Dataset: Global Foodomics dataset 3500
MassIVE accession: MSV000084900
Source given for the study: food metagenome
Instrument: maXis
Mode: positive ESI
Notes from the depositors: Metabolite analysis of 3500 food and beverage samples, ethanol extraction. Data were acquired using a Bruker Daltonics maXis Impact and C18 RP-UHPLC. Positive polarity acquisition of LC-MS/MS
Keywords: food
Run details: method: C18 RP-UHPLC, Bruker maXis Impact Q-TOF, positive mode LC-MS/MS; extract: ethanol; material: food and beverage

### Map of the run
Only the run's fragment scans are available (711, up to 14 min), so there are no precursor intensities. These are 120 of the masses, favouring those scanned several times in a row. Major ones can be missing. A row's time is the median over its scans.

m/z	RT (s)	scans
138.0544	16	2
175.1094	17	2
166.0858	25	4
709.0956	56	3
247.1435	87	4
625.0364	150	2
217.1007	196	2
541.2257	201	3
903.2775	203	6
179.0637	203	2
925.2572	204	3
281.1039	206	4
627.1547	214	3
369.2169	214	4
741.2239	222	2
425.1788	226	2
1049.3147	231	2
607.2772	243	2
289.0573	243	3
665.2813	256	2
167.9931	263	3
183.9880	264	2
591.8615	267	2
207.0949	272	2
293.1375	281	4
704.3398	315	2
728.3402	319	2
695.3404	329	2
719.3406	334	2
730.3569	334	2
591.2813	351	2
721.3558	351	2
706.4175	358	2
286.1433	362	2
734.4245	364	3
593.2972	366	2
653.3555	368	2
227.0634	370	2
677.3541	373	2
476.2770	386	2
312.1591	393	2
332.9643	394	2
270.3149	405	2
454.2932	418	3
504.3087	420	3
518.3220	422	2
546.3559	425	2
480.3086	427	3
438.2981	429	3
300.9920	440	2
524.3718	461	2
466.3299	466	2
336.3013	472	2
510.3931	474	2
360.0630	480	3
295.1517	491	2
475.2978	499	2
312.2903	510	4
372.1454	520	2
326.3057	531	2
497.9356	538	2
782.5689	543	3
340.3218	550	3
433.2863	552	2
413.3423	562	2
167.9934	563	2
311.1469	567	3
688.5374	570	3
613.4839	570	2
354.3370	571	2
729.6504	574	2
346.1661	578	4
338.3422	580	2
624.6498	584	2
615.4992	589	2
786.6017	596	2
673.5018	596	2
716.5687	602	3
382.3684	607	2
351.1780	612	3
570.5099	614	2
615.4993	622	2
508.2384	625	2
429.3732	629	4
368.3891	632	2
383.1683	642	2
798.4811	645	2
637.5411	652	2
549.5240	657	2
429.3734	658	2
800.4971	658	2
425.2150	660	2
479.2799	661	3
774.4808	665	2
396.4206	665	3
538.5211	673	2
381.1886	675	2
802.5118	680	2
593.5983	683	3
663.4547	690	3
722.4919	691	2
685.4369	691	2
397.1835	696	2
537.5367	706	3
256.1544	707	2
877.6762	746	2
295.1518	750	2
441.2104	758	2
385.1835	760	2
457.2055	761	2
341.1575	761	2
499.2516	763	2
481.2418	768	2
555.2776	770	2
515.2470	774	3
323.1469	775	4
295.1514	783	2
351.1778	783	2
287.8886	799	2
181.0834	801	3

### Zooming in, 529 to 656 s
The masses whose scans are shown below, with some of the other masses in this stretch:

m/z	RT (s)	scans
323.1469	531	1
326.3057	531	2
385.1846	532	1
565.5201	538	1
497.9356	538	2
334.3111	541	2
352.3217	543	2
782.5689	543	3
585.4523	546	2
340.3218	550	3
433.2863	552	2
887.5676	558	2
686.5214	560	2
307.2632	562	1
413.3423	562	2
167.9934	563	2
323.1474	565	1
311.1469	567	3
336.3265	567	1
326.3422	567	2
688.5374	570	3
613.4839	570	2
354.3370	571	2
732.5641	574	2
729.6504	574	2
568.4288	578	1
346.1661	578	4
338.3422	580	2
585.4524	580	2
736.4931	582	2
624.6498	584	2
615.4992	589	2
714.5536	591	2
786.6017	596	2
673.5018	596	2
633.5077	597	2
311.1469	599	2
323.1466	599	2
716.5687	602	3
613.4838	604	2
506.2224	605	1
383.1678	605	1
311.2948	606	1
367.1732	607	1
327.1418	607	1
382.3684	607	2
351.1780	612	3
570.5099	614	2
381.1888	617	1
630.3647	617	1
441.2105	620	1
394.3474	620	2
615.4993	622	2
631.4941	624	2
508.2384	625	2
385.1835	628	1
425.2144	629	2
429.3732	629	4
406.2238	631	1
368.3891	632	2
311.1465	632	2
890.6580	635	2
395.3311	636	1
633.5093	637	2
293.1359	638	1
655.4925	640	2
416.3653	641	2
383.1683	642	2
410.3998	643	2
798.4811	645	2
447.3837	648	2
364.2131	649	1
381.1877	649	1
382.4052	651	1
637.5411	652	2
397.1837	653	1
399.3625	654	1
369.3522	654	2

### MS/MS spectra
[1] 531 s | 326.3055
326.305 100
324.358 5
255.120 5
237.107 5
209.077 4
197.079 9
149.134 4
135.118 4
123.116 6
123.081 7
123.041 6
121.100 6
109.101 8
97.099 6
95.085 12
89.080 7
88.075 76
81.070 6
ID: Composition C20H40NO2+; not identified further. This scan alone may not settle the call.

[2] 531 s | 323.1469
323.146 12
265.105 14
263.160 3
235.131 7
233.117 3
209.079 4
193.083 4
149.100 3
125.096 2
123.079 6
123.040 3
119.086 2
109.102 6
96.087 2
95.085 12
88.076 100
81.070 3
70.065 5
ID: Low-mass fragments fit 95.085 C7H11+, 88.076 C4H10NO+, 70.065 C4H8N+. Formula: undetermined. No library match.

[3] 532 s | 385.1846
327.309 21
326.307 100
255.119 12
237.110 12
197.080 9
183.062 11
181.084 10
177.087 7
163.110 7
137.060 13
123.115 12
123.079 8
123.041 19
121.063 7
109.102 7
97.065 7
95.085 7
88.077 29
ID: Fragments: 255.119 C11H20NaO5+, 137.060 C8H9O2+. Ion formula probably C17H30NaO8+. Some main peaks are unassigned, so the spectrum may be mixed.

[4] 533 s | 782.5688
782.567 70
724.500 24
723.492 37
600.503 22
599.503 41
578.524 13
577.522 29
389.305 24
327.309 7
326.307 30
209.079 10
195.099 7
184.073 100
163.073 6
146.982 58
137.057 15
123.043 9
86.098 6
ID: Neutral losses: C3H9N to 723.492. Composition C42H82NNaO8P+; not identified further. Class: Glycerophospholipids. This scan alone may not settle the call.

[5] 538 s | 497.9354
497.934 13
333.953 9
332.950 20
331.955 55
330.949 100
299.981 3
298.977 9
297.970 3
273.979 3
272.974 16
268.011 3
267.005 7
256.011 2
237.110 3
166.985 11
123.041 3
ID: Likely inorganic or metal-containing ion.

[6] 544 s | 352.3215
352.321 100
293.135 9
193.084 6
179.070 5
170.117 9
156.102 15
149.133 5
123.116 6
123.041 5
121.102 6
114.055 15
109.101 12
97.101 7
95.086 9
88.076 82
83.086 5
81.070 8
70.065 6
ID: Fragment formulas: 114.055 C5H8NO2+, 88.076 C4H10NO+. [M+H]+ of C22H41NO2; a weak lead is 1-morpholin-4-yloctadec-9-en-1-one, CCCCCCCCC=CCCCCCCCC(=O)N1CCOCC1 or something close to it.

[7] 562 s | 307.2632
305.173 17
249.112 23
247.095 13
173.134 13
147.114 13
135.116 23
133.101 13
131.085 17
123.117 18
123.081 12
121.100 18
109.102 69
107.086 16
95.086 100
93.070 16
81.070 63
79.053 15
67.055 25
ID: Fragments: 95.086 C7H11+, 81.070 C6H9+. Ion C20H35O2+, likely [M+H]+ of C20H34O2; structure open. Class: Fatty Acyls.

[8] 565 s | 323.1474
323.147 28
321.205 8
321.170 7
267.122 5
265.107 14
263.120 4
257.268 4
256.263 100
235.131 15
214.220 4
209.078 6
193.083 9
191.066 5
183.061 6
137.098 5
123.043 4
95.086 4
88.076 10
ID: Ion formula probably C15H24NaO6+. This scan alone may not settle the call. Some main peaks are unassigned, so the spectrum may be mixed.

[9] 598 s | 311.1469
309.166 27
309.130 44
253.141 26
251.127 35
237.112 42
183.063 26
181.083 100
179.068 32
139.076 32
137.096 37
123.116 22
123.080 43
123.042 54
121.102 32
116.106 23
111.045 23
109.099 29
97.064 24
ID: Fragments: 251.127 C14H19O4+, 237.112 C13H17O4+, 181.083 C8H14NaO3+, 179.068 C8H12NaO3+, 137.096 C9H13O+, 123.080 C8H11O+. Ion formula probably C14H24NaO6+.

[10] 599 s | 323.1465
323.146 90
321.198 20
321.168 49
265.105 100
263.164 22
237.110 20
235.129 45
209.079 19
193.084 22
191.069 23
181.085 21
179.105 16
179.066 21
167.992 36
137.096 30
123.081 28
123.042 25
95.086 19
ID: Ion formula probably C15H24NaO6+. This scan alone may not settle the call.

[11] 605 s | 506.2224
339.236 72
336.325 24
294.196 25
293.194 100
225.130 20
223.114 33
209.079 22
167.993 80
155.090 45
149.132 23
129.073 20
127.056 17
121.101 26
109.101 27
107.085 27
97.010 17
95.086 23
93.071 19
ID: Low-mass fragments fit 149.132 C11H17+, 121.101 C9H13+, 109.101 C8H13+, 107.085 C8H11+, 95.086 C7H11+. Formula: undetermined. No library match.

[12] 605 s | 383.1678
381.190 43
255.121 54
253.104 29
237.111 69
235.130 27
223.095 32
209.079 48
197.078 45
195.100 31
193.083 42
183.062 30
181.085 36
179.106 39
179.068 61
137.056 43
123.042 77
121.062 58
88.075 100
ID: Fragments: 237.111 C13H17O4+, 179.068 C8H12NaO3+, 121.062 C6H10NaO+. Ion C17H28NaO8+, likely [M+Na]+ of C17H28O8; structure open.

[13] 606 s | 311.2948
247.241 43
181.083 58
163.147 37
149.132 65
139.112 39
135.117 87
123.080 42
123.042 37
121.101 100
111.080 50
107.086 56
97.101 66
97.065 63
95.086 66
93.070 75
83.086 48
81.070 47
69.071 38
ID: Fragment formulas: 135.117 C10H15+, 121.101 C9H13+, 95.086 C7H11+, 93.070 C7H9+. Ion C20H39O2+, likely [M+H]+ of C20H38O2; structure open. Class: Fatty Acyls.

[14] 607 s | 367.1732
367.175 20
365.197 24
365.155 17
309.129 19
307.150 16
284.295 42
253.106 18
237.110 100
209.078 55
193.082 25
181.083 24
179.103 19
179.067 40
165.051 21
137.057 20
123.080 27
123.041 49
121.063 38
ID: Neutral losses: C2H4O2 to 307.150. Ion formula probably C17H28NaO7+. This spectrum alone may not be enough to confirm it.

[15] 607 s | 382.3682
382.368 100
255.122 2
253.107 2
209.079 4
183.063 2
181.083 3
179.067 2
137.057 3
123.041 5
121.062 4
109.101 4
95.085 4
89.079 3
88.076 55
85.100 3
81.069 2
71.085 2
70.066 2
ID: Ion formula probably C24H48NO2+. This scan alone may not settle the call.

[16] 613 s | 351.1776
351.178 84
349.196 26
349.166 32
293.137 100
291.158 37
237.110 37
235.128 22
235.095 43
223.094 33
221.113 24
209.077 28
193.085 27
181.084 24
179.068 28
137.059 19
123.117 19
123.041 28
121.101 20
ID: Peaks explained: 291.158 C17H23O4+, 237.110 C11H18NaO4+. Ion C17H28NaO6+, likely [M+Na]+ of C17H28O6; structure open.

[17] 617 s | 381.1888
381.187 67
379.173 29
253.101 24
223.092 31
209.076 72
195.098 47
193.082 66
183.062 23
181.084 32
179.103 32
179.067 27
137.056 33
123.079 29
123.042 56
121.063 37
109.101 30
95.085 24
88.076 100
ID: Low-mass fragments fit 109.101 C8H13+, 95.085 C7H11+, 88.076 C4H10NO+. Formula: undetermined. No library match.

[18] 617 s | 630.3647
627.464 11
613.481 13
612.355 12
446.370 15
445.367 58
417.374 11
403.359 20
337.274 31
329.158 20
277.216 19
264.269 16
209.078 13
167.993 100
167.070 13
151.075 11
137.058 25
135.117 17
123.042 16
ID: Low-mass fragments fit 167.070 C9H11O3+, 151.075 C9H11O2+, 135.117 C10H15+. Formula: undetermined. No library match.

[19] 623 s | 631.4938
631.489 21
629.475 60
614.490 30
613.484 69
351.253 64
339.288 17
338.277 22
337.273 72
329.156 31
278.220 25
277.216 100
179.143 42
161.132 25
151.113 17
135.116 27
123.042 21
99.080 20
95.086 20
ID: Neutral losses: H2O to 613.484. Fragments: 613.484 C39H65O5+, 351.253 C21H35O4+, 337.273 C21H37O3+, 277.216 C18H29O2+. Ion formula probably C39H67O6+.

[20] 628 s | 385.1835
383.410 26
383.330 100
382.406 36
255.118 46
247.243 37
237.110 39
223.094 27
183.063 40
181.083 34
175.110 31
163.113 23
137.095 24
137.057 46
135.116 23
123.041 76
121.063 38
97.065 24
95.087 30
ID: Low-mass fragments fit 135.116 C10H15+, 97.065 C6H9O+. Formula: undetermined. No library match.

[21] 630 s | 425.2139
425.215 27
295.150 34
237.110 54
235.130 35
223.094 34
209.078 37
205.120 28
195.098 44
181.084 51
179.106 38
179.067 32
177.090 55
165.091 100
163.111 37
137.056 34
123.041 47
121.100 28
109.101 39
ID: Ion C20H34NaO8+, likely [M+Na]+ of C20H34O8; structure open. This scan alone may not settle the call.

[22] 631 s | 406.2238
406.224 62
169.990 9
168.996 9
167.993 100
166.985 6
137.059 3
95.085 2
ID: Ion formula probably C23H36NOS2+.
Candidates for C23H35NOS2 [M+H]+, with the chance of each: CCCCCCCCCCCCCCCC(=O)Sc1nc2ccccc2s1 (in silico) 0.15 | other 0.85

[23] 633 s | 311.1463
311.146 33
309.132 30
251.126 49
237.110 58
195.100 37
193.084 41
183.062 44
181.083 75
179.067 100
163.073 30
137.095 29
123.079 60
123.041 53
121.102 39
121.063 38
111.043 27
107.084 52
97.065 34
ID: Fragments: 181.083 C8H14NaO3+, 179.067 C8H12NaO3+, 123.079 C6H12NaO+. Ion formula probably C14H24NaO6+.

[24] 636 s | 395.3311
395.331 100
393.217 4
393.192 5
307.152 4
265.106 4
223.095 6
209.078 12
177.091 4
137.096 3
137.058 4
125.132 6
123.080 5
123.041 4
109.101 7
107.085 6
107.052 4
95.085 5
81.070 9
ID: Peaks explained: 125.132 C9H17+, 123.080 C8H11O+, 109.101 C8H13+, 107.085 C8H11+, 95.085 C7H11+, 81.070 C6H9+. Ion formula probably C28H43O+.

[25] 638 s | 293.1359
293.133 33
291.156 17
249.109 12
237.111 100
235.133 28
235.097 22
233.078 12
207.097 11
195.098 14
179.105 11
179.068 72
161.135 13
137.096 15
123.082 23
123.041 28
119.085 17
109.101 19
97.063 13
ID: Ion formula probably C14H22NaO5+. This ion alone may not settle the call.

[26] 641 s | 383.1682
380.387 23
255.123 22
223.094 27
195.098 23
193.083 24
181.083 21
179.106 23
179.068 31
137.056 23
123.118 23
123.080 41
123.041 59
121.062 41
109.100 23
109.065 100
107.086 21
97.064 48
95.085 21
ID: Ion formula probably C19H27O8+. This spectrum alone may not be enough to confirm it.

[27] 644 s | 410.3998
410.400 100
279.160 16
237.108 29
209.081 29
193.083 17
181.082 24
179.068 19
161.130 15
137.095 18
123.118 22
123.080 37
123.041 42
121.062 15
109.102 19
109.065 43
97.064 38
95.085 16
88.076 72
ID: Low-mass fragments fit 109.065 C7H9O+, 95.085 C7H11+, 88.076 C4H10NO+. Formula: undetermined. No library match.

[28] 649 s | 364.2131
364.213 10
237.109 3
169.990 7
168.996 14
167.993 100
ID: Ion C21H34NS2+, likely [M+H]+ of C21H33NS2; structure open.
Candidates for C21H33NS2 [M+H]+, with the chance of each: CCCCCCCCCCCCCCSc1nc2ccccc2s1 (in silico) 0.20 | other 0.80

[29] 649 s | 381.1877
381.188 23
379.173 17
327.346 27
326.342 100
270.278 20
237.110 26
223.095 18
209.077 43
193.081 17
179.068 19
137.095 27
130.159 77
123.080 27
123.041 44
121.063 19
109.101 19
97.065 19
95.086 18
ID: Ion formula probably C18H30NaO7+. This spectrum alone may not be enough to confirm it.

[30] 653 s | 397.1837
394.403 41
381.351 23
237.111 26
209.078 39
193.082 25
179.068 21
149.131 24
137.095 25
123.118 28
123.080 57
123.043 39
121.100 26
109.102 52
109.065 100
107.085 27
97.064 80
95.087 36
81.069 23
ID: Low-mass fragments fit 121.100 C9H13+, 109.065 C7H9O+, 107.085 C8H11+, 81.069 C6H9+. Candidate ion formulas, none certain: C18H30NaO8+, score 0.12. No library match.

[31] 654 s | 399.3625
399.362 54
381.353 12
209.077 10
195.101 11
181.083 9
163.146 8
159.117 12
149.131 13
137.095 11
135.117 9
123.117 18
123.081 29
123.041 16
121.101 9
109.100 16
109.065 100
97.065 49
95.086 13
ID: Composition C28H47O+; not identified further. Class: Steroids and steroid derivatives. This scan alone may not settle the call.
Candidates for C28H46O [M+H]+, with the chance of each: CCC(C)CCCC(C)C1CCC2C3CCC4=CC(=O)CCC4(C)C3CCC12C 0.21 | campest-4-en-3-one, CC(C)C(C)CCC(C)C1CCC2C3CCC4=CC(=O)CCC4(C)C3CCC12C 0.10 | Dihydrotachysterol, CC1CCC(O)CC1=CC=C1CCCC2(C)C1CCC2C(C)C=CC(C)C(C)C 0.04 | CCC(CCCC(C)C)C1CCC2C3CCC4=CC(=O)CCC4(C)C3CCC12C 0.04 | CC(C)CCCC(C)C1CCC2C3C(C)CC4=CC(=O)CCC4(C)C3CCC12C 0.03 | other 0.58

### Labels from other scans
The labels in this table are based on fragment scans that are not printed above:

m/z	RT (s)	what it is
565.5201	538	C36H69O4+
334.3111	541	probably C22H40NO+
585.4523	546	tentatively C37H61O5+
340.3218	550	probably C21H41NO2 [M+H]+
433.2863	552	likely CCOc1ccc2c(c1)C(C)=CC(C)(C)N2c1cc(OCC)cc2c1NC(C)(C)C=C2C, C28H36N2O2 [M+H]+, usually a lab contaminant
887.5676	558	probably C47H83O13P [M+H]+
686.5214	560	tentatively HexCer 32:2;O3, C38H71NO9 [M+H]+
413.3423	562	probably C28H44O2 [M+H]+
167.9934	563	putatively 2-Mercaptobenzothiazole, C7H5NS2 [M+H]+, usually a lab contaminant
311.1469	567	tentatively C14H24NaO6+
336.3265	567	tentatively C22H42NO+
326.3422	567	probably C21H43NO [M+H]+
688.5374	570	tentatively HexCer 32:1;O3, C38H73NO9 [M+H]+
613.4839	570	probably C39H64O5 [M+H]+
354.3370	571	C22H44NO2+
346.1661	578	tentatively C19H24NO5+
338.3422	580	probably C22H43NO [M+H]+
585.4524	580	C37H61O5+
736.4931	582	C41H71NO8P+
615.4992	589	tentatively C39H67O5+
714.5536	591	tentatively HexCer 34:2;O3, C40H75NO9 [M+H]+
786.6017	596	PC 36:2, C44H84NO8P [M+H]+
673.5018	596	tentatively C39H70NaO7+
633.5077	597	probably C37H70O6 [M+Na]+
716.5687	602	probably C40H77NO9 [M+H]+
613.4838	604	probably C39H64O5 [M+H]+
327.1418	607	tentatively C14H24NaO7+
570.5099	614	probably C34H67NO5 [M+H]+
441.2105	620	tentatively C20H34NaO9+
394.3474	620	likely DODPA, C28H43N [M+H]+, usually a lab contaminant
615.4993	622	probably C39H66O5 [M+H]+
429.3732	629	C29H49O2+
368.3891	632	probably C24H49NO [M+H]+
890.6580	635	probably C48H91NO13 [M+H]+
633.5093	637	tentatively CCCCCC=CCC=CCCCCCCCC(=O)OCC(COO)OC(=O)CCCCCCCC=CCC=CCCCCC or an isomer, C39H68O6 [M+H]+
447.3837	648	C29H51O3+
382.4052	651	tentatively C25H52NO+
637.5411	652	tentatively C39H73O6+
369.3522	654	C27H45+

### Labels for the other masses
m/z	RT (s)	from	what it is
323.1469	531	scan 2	not assigned
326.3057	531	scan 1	probably C20H40NO2+
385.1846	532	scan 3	tentatively C17H30NaO8+ (the spectrum may be mixed)
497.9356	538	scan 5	probably an inorganic or metal-containing ion
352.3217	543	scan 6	tentatively 1-morpholin-4-yloctadec-9-en-1-one or an isomer, C22H41NO2 [M+H]+, usually a lab contaminant
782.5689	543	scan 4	probably C42H82NNaO8P+
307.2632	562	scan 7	probably C20H34O2 [M+H]+
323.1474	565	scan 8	tentatively C15H24NaO6+ (the spectrum may be mixed)
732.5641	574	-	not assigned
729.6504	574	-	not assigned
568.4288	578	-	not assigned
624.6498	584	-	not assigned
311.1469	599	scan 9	tentatively C14H24NaO6+
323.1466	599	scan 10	tentatively C15H24NaO6+
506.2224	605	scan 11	not assigned
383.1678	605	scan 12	probably C17H28O8 [M+Na]+
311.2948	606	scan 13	probably C20H38O2 [M+H]+
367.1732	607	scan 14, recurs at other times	tentatively C17H28NaO7+ (perhaps background, or a peak's tail)
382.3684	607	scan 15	tentatively C24H48NO2+
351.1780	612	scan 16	probably C17H28O6 [M+Na]+
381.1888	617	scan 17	not assigned
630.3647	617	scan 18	not assigned
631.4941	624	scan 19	tentatively C39H67O6+
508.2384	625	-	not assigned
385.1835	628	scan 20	not assigned
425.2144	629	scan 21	probably C20H34O8 [M+Na]+
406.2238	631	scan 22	tentatively C23H36NOS2+
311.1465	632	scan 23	tentatively C14H24NaO6+
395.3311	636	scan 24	tentatively C28H43O+
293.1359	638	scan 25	tentatively C14H22NaO5+
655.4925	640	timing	probably [M+Na]+ of the molecule that gives 633.5093 (C39H68O6)
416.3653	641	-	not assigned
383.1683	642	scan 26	tentatively C19H27O8+
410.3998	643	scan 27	not assigned
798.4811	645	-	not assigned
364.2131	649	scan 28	probably C21H33NS2 [M+H]+
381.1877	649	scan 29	tentatively C18H30NaO7+
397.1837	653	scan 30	not assigned
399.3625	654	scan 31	probably C28H47O+

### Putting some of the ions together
- At 637 s, 2 masses probably come from one molecule, tentatively CCCCCC=CCC=CCCCCCCCC(=O)OCC(COO)OC(=O)CCCCCCCC=CCC=CCCCCC or an isomer (C39H68O6): 633.5093 [M+H]+ and 655.4925 [M+Na]+.